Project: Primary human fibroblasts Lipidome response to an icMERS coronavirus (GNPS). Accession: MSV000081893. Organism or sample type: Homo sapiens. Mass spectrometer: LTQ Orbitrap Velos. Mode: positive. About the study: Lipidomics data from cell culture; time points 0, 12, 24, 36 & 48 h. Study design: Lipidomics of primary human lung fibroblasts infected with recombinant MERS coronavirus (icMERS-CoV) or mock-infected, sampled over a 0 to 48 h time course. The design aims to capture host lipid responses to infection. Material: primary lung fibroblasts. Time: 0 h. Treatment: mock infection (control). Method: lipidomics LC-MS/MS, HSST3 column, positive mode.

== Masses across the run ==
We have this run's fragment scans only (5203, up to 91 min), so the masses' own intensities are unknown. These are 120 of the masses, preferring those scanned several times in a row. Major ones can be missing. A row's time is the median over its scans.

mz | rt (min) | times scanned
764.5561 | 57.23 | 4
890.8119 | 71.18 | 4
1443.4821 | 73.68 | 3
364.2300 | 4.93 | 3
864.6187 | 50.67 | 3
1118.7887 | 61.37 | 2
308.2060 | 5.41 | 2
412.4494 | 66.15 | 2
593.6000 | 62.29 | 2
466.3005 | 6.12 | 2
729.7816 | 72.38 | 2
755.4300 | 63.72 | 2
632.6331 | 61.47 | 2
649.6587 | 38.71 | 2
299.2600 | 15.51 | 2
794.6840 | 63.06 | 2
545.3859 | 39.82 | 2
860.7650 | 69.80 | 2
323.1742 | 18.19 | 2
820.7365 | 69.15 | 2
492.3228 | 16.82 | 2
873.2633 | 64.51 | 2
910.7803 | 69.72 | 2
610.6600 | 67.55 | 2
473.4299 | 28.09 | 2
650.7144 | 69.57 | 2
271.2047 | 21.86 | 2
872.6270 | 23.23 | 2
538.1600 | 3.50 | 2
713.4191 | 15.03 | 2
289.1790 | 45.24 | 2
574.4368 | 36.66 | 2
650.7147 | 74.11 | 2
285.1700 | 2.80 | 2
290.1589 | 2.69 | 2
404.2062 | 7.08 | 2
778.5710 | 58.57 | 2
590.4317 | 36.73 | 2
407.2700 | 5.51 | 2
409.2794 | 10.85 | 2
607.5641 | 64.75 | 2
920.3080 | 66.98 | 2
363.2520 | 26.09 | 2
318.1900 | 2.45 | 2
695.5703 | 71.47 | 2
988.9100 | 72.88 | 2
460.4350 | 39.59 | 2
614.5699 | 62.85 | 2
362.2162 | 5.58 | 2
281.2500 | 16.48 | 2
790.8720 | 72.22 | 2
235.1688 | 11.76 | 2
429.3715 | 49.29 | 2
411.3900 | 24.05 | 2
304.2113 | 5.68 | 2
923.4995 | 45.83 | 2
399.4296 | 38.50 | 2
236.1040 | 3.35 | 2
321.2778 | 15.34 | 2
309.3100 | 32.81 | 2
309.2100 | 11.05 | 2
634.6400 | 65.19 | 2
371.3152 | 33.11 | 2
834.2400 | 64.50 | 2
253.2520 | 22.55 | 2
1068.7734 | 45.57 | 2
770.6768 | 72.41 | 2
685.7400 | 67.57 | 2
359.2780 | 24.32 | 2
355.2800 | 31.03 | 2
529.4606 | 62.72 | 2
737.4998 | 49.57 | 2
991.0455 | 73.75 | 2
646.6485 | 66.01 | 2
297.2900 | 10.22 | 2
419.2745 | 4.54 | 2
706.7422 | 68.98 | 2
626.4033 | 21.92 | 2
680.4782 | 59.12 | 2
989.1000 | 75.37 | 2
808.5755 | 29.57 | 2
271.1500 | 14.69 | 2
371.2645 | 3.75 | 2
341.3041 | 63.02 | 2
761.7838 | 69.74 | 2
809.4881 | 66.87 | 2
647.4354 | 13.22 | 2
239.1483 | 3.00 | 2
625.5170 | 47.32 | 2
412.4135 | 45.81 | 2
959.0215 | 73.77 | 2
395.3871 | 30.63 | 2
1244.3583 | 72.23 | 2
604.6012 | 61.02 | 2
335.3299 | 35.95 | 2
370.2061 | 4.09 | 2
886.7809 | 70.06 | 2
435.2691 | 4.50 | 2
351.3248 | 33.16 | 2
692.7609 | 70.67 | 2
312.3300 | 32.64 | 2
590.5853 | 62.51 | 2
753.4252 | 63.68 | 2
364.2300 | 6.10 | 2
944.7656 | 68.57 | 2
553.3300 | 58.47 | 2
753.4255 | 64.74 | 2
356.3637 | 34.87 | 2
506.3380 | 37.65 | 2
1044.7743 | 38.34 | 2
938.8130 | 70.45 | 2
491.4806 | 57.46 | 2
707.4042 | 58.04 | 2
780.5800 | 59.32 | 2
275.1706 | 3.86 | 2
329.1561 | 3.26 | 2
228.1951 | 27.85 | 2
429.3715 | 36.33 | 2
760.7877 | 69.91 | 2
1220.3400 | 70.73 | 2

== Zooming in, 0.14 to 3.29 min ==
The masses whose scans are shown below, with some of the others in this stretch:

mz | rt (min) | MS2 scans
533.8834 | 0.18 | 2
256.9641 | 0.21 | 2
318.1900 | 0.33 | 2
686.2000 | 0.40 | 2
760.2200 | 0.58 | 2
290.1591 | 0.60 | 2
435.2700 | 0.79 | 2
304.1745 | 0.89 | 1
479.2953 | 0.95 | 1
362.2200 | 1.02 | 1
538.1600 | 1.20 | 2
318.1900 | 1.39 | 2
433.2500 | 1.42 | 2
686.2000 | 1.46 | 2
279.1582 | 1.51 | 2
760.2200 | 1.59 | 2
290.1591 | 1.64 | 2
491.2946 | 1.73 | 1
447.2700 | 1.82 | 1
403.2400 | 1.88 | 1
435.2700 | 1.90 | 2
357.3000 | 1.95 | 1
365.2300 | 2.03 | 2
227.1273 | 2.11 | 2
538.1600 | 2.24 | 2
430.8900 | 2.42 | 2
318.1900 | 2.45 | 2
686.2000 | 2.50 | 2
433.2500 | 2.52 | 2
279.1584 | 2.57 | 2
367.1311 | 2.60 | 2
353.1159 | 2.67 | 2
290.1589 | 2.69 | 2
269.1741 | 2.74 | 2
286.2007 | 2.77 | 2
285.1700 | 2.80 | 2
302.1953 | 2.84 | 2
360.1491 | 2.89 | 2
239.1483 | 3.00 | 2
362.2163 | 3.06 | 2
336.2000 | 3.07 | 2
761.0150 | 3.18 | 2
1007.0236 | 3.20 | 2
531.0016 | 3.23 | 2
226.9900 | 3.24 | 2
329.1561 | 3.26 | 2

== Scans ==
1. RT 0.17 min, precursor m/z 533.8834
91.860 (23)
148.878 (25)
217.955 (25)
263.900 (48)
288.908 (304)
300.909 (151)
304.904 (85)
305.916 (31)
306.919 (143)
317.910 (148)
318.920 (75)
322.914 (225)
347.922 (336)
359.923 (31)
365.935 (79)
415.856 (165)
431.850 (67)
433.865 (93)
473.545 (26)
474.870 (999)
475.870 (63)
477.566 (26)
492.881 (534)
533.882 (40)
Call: Reads as inorganic or metal-containing ion. Estimated probability 0.80.

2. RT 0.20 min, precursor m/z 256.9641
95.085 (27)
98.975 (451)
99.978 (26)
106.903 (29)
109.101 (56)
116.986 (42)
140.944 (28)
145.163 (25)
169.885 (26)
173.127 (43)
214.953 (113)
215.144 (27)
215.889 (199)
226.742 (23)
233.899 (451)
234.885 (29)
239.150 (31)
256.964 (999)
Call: Reads as inorganic or metal-containing ion. A better scan would help confirm this. Estimated probability 0.78.

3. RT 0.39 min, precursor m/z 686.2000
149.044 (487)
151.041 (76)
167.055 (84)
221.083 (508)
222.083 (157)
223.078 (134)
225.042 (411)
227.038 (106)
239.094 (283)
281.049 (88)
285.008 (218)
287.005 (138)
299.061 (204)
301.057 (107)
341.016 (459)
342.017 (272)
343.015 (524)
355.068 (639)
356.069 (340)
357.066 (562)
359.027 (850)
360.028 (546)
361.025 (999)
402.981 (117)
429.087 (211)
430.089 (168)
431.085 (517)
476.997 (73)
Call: Reads as siloxane background ion. Estimated probability 0.95.

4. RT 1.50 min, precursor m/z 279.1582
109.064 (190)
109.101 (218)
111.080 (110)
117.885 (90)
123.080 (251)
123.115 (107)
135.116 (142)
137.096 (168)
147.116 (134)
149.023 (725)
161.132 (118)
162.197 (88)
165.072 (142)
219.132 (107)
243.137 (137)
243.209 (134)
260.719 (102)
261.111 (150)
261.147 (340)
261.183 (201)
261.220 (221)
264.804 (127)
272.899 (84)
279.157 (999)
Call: Ion C16H23O4+, likely [M+H]+ of C16H22O4; structure open. Estimated probability 0.83. Class: Benzene and substituted derivatives.
Fragment ions: 109.064 C7H9O+ loss of C9H14O3 | 109.101 C8H13+ loss of C8H10O4 | 111.080 C7H11O+ loss of C9H12O3 | 123.080 C8H11O+ loss of C8H12O3 | 135.116 C10H15+ loss of C6H8O4 | 137.096 C9H13O+ loss of C7H10O3 | 147.116 C11H15+ loss of C5H8O4 | 149.023 C8H5O3+ loss of C8H18O | 161.132 C12H17+ loss of C4H6O4 | 243.137 C16H19O2+ loss of 2 H2O | 261.147 C16H21O3+ loss of H2O | 279.157 C16H23O4+ (precursor)

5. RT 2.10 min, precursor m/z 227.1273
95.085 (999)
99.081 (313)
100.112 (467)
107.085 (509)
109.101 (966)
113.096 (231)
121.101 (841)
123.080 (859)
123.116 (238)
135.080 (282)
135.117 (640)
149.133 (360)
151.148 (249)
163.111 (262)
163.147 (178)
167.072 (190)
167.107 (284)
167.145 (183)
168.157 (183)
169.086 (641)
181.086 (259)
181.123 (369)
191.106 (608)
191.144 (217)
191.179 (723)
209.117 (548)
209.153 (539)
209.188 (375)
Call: Ion formula probably C12H19O4+. The call may need more than this one scan. Estimated probability 0.77.
Fragment ions: 95.085 C7H11+ loss of C5H8O4 | 99.081 C6H11O+ loss of C6H8O3 | 107.085 C8H11+ loss of C4H8O4 | 109.101 C8H13+ loss of C4H6O4 | 113.096 C7H13O+ loss of C5H6O3 | 121.101 C9H13+ loss of C3H6O4 | 123.080 C8H11O+ loss of C4H8O3 | 123.116 C9H15+ loss of C3H4O4 | 135.080 C9H11O+ loss of C3H8O3 | 135.117 C10H15+ loss of C2H4O4 | 149.133 C11H17+ loss of CH2O4 | 163.111 C11H15O+ loss of CH2O2 + H2O | 167.107 C10H15O2+ loss of C2H4O2 | 169.086 C9H13O3+ loss of C3H6O | 181.086 C10H13O3+ loss of C2H6O | 181.123 C11H17O2+ loss of CH2O2 | 191.106 C12H15O2+ loss of 2 H2O | 209.117 C12H17O3+ loss of H2O

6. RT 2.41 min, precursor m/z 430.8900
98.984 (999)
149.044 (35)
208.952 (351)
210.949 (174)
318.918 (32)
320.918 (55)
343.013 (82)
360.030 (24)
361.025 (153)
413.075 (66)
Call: Reads as inorganic or metal-containing ion. Estimated probability 0.80.

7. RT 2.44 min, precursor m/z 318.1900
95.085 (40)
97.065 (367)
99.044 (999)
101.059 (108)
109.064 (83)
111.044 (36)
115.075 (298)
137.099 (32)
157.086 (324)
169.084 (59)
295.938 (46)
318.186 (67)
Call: Ion C15H28NO6+, likely [M+NH4]+ of C15H24O6; structure open. Estimated probability 0.87.
Fragment ions: 97.065 C6H9O+ | 99.044 C5H7O2+ | 101.059 C5H9O2+ | 109.064 C7H9O+ | 115.075 C6H11O2+ | 157.086 C8H13O3+ loss of C7H15NO3

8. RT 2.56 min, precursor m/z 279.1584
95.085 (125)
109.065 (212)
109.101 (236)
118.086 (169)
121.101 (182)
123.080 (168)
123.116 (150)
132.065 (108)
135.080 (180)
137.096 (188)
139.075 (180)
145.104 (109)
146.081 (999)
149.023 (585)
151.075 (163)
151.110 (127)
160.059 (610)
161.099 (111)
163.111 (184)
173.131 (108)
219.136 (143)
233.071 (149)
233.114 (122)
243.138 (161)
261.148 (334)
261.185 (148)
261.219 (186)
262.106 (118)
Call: The ion is C16H23O4+. Estimated probability 0.94.
Fragment ions: 95.085 C7H11+ loss of C9H12O4 | 109.065 C7H9O+ loss of C9H14O3 | 109.101 C8H13+ loss of C8H10O4 | 121.101 C9H13+ loss of C7H10O4 | 123.080 C8H11O+ loss of C8H12O3 | 123.116 C9H15+ loss of C7H8O4 | 135.080 C9H11O+ loss of C7H12O3 | 137.096 C9H13O+ loss of C7H10O3 | 139.075 C8H11O2+ loss of C8H12O2 | 149.023 C8H5O3+ loss of C8H18O | 151.075 C9H11O2+ loss of C7H12O2 | 163.111 C11H15O+ loss of C5H8O3 | 173.131 C13H17+ loss of C3H6O4 | 243.138 C16H19O2+ loss of 2 H2O | 261.148 C16H21O3+ loss of H2O

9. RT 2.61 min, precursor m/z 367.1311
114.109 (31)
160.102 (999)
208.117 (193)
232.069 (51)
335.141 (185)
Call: Tentatively COC(=O)C(NC(=O)Cc1ccccc1)C1NC(C(=O)O)C(C)(C)S1 (C17H22N2O5S, [M+H]+). A better scan would help confirm this. Estimated probability 0.67.
Chance of each structure for C17H22N2O5S [M+H]+: 67% COC(=O)C(NC(=O)Cc1ccccc1)C1NC(C(=O)O)C(C)(C)S1 | 33% something else
Fragment ions: 208.117 C8H18NO5+ loss of C9H5NS

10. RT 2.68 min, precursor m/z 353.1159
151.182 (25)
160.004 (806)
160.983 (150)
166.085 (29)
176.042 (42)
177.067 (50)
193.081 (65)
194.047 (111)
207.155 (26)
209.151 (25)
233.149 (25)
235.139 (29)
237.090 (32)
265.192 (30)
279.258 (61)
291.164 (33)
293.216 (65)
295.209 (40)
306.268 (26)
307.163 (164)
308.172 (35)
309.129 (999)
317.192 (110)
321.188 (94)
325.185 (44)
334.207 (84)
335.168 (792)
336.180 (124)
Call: The ion is C16H21N2O5S+. A better scan would help confirm this.

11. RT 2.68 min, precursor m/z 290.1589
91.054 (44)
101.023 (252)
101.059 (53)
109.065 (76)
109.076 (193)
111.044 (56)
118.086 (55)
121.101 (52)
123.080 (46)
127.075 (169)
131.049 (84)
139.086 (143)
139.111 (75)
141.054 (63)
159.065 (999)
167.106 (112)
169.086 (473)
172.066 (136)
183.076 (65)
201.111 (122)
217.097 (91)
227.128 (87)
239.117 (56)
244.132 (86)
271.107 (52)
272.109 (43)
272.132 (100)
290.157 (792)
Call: Small ions: 127.075 C7H11O2+, 121.101 C9H13+, 118.086 C5H12NO2+, 109.076 C6H9N2+, 109.065 C7H9O+, 101.023 C4H5O3+. Ranked ion formulas (unconfirmed): C13H24NO6+ 0.25.

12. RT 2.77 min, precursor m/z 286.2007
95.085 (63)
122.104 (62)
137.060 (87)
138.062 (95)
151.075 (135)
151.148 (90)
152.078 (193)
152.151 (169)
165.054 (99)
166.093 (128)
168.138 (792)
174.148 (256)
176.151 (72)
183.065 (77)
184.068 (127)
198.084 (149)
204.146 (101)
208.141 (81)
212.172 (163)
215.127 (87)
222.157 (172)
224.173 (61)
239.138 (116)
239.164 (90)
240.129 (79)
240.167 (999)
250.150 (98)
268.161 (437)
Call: Ion formula probably C15H28NO4+. A better scan would help confirm this.

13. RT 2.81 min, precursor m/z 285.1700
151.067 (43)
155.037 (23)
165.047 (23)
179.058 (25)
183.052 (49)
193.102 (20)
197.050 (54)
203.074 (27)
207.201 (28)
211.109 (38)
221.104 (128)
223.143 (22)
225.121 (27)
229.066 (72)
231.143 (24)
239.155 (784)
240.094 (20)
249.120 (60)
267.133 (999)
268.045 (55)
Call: Ion formula probably C15H25O5+. A better scan would help confirm this. Much of the strong signal is not assigned to this ion.

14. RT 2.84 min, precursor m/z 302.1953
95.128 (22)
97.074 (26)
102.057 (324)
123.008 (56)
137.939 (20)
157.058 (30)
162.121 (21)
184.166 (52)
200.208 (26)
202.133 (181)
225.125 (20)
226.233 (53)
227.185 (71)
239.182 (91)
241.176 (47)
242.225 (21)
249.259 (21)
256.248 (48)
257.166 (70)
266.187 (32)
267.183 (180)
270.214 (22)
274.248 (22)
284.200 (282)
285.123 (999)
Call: The ion is C15H28NO5+. A better scan would help confirm this. Much of the strong signal is not assigned to this ion.

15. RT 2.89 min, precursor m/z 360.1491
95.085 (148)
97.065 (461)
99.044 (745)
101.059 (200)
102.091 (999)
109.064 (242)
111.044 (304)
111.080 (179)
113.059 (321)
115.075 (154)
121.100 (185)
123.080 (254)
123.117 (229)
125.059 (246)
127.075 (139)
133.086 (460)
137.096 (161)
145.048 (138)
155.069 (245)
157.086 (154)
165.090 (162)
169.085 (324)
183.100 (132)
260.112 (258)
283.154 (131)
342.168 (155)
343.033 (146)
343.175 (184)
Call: Ion formula probably C12H26NO11+. Another ion of the same compound would help confirm this. Estimated probability 0.71.
Fragment ions: 95.085 C7H11+ | 97.065 C6H9O+ | 99.044 C5H7O2+ | 101.059 C5H9O2+ | 102.091 C5H12NO+ | 109.064 C7H9O+ | 111.044 C6H7O2+ | 111.080 C7H11O+ | 113.059 C6H9O2+ | 115.075 C6H11O2+ | 121.100 C9H13+ | 123.080 C8H11O+ | 123.117 C9H15+ | 125.059 C7H9O2+ | 127.075 C7H11O2+ | 133.086 C6H13O3+ | 137.096 C9H13O+ | 155.069 C8H11O3+ | 157.086 C8H13O3+ | 165.090 C10H13O2+ | 169.085 C9H13O3+ | 183.100 C10H15O3+ | 260.112 C11H18NO6+

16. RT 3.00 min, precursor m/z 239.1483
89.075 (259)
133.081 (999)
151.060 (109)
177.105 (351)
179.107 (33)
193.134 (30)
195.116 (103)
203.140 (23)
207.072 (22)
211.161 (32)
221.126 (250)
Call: The ion is C10H23O6+. A better scan would help confirm this. Much of the strong signal is not assigned to this ion.

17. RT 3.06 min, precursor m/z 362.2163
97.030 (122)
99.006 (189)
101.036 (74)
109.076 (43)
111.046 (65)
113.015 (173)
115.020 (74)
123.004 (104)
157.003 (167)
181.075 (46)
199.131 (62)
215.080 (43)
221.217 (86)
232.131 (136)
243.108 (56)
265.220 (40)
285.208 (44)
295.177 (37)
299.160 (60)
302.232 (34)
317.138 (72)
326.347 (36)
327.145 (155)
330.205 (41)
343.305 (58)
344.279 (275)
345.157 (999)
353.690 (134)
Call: The ion is C17H32NO7+. A better scan would help confirm this. Much of the strong signal is not assigned to this ion.

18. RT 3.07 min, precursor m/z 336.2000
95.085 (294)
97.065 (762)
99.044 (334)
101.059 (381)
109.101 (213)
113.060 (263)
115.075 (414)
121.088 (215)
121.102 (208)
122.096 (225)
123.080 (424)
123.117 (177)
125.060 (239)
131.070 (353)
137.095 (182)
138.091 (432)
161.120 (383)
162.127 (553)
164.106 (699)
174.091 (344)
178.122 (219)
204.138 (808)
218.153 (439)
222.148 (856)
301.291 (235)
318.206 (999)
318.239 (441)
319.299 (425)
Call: Ion formula probably C15H30NO7+. Another ion of the same compound would help confirm this. Estimated probability 0.75.
Fragment ions: 95.085 C7H11+ | 97.065 C6H9O+ | 99.044 C5H7O2+ | 101.059 C5H9O2+ | 109.101 C8H13+ | 113.060 C6H9O2+ | 115.075 C6H11O2+ | 121.088 C8H11N+• | 121.102 C9H13+ | 122.096 C8H12N+ | 123.080 C8H11O+ | 123.117 C9H15+ | 125.060 C7H9O2+ | 131.070 C6H11O3+ | 137.095 C9H13O+ | 138.091 C8H12NO+ | 161.120 C11H15N+• | 162.127 C11H16N+ | 164.106 C10H14NO+ | 174.091 C11H12NO+ | 178.122 C11H16NO+ | 204.138 C13H18NO+ | 218.153 C14H20NO+ | 222.148 C13H20NO2+

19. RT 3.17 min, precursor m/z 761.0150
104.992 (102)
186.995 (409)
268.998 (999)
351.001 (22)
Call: Reads as salt cluster ion (C18H27O18Na10+). Estimated probability 0.85.

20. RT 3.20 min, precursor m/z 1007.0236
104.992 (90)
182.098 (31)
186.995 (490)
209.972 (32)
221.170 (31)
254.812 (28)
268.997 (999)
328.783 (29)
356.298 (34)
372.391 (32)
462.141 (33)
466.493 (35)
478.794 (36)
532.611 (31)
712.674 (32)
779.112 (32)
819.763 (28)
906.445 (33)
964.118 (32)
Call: Reads as salt cluster ion (C24H36O24Na13+). Estimated probability 0.54.

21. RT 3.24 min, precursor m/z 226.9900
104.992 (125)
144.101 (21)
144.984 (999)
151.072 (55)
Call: Reads as salt cluster ion (C4H7O5Na4+). Estimated probability 0.97.

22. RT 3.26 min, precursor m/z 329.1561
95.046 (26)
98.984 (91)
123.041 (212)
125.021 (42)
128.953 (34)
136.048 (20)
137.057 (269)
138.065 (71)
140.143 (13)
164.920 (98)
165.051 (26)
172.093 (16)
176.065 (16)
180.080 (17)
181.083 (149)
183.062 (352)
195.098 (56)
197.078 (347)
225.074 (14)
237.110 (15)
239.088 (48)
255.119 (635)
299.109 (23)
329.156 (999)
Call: Ion C14H26NaO7+, likely [M+Na]+ of C14H26O7; structure open. A better scan would help confirm this. Estimated probability 0.76.
Fragment ions: 95.046 C4H8NaO+ | 123.041 C5H8NaO2+ | 125.021 C4H6NaO3+ | 137.057 C6H10NaO2+ loss of C8H16O5 | 165.051 C7H10NaO3+ loss of C7H16O4 | 181.083 C8H14NaO3+ loss of C6H12O4 | 183.062 C7H12NaO4+ loss of C7H14O3 | 195.098 C9H16NaO3+ loss of C5H10O4 | 197.078 C8H14NaO4+ loss of C6H12O3 | 239.088 C10H16NaO5+ loss of C4H10O2 | 255.119 C11H20NaO5+ loss of C3H6O2 | 329.156 C14H26NaO7+ (precursor)

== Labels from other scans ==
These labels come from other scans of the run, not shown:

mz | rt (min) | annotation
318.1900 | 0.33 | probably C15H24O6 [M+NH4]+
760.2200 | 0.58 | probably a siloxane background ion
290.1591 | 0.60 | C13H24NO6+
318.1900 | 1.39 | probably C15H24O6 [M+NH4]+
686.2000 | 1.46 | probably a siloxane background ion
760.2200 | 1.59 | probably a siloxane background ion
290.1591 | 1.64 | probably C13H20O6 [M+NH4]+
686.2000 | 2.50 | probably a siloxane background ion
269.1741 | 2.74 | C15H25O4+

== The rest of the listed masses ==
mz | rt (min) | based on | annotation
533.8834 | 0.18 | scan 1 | probably an inorganic or metal-containing ion
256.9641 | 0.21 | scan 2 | probably an inorganic or metal-containing ion
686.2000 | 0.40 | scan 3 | probably a siloxane background ion
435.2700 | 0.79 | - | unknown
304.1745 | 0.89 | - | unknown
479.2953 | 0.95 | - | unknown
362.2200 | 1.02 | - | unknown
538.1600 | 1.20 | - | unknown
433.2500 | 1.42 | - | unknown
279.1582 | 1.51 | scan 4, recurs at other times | probably C16H22O4 [M+H]+ (perhaps background, or a peak's tail)
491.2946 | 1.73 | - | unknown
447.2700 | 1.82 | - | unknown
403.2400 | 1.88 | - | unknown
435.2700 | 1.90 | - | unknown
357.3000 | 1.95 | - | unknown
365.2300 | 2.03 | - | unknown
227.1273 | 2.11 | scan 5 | tentatively C12H19O4+
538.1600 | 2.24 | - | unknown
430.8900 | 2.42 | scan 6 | probably an inorganic or metal-containing ion
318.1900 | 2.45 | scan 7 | probably C15H24O6 [M+NH4]+
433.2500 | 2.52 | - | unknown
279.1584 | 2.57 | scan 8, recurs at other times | C16H23O4+ (perhaps background, or a peak's tail)
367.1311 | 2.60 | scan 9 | tentatively COC(=O)C(NC(=O)Cc1ccccc1)C1NC(C(=O)O)C(C)(C)S1, C17H22N2O5S [M+H]+
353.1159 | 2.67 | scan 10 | probably C16H21N2O5S+
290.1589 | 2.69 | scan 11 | unknown
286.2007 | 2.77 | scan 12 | tentatively C15H28NO4+
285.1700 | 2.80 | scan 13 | tentatively C15H25O5+ (the spectrum may be mixed)
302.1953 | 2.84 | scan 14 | probably C15H28NO5+ (the spectrum may be mixed)
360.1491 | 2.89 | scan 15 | tentatively C12H26NO11+
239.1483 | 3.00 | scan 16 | probably C10H23O6+ (the spectrum may be mixed)
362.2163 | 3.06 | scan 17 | probably C17H32NO7+ (the spectrum may be mixed)
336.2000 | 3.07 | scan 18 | tentatively C15H30NO7+
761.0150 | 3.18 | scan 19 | probably a salt cluster ion
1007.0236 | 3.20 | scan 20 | probably a salt cluster ion
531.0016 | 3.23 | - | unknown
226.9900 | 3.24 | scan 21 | probably a salt cluster ion
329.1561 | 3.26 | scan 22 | probably C14H26O7 [M+Na]+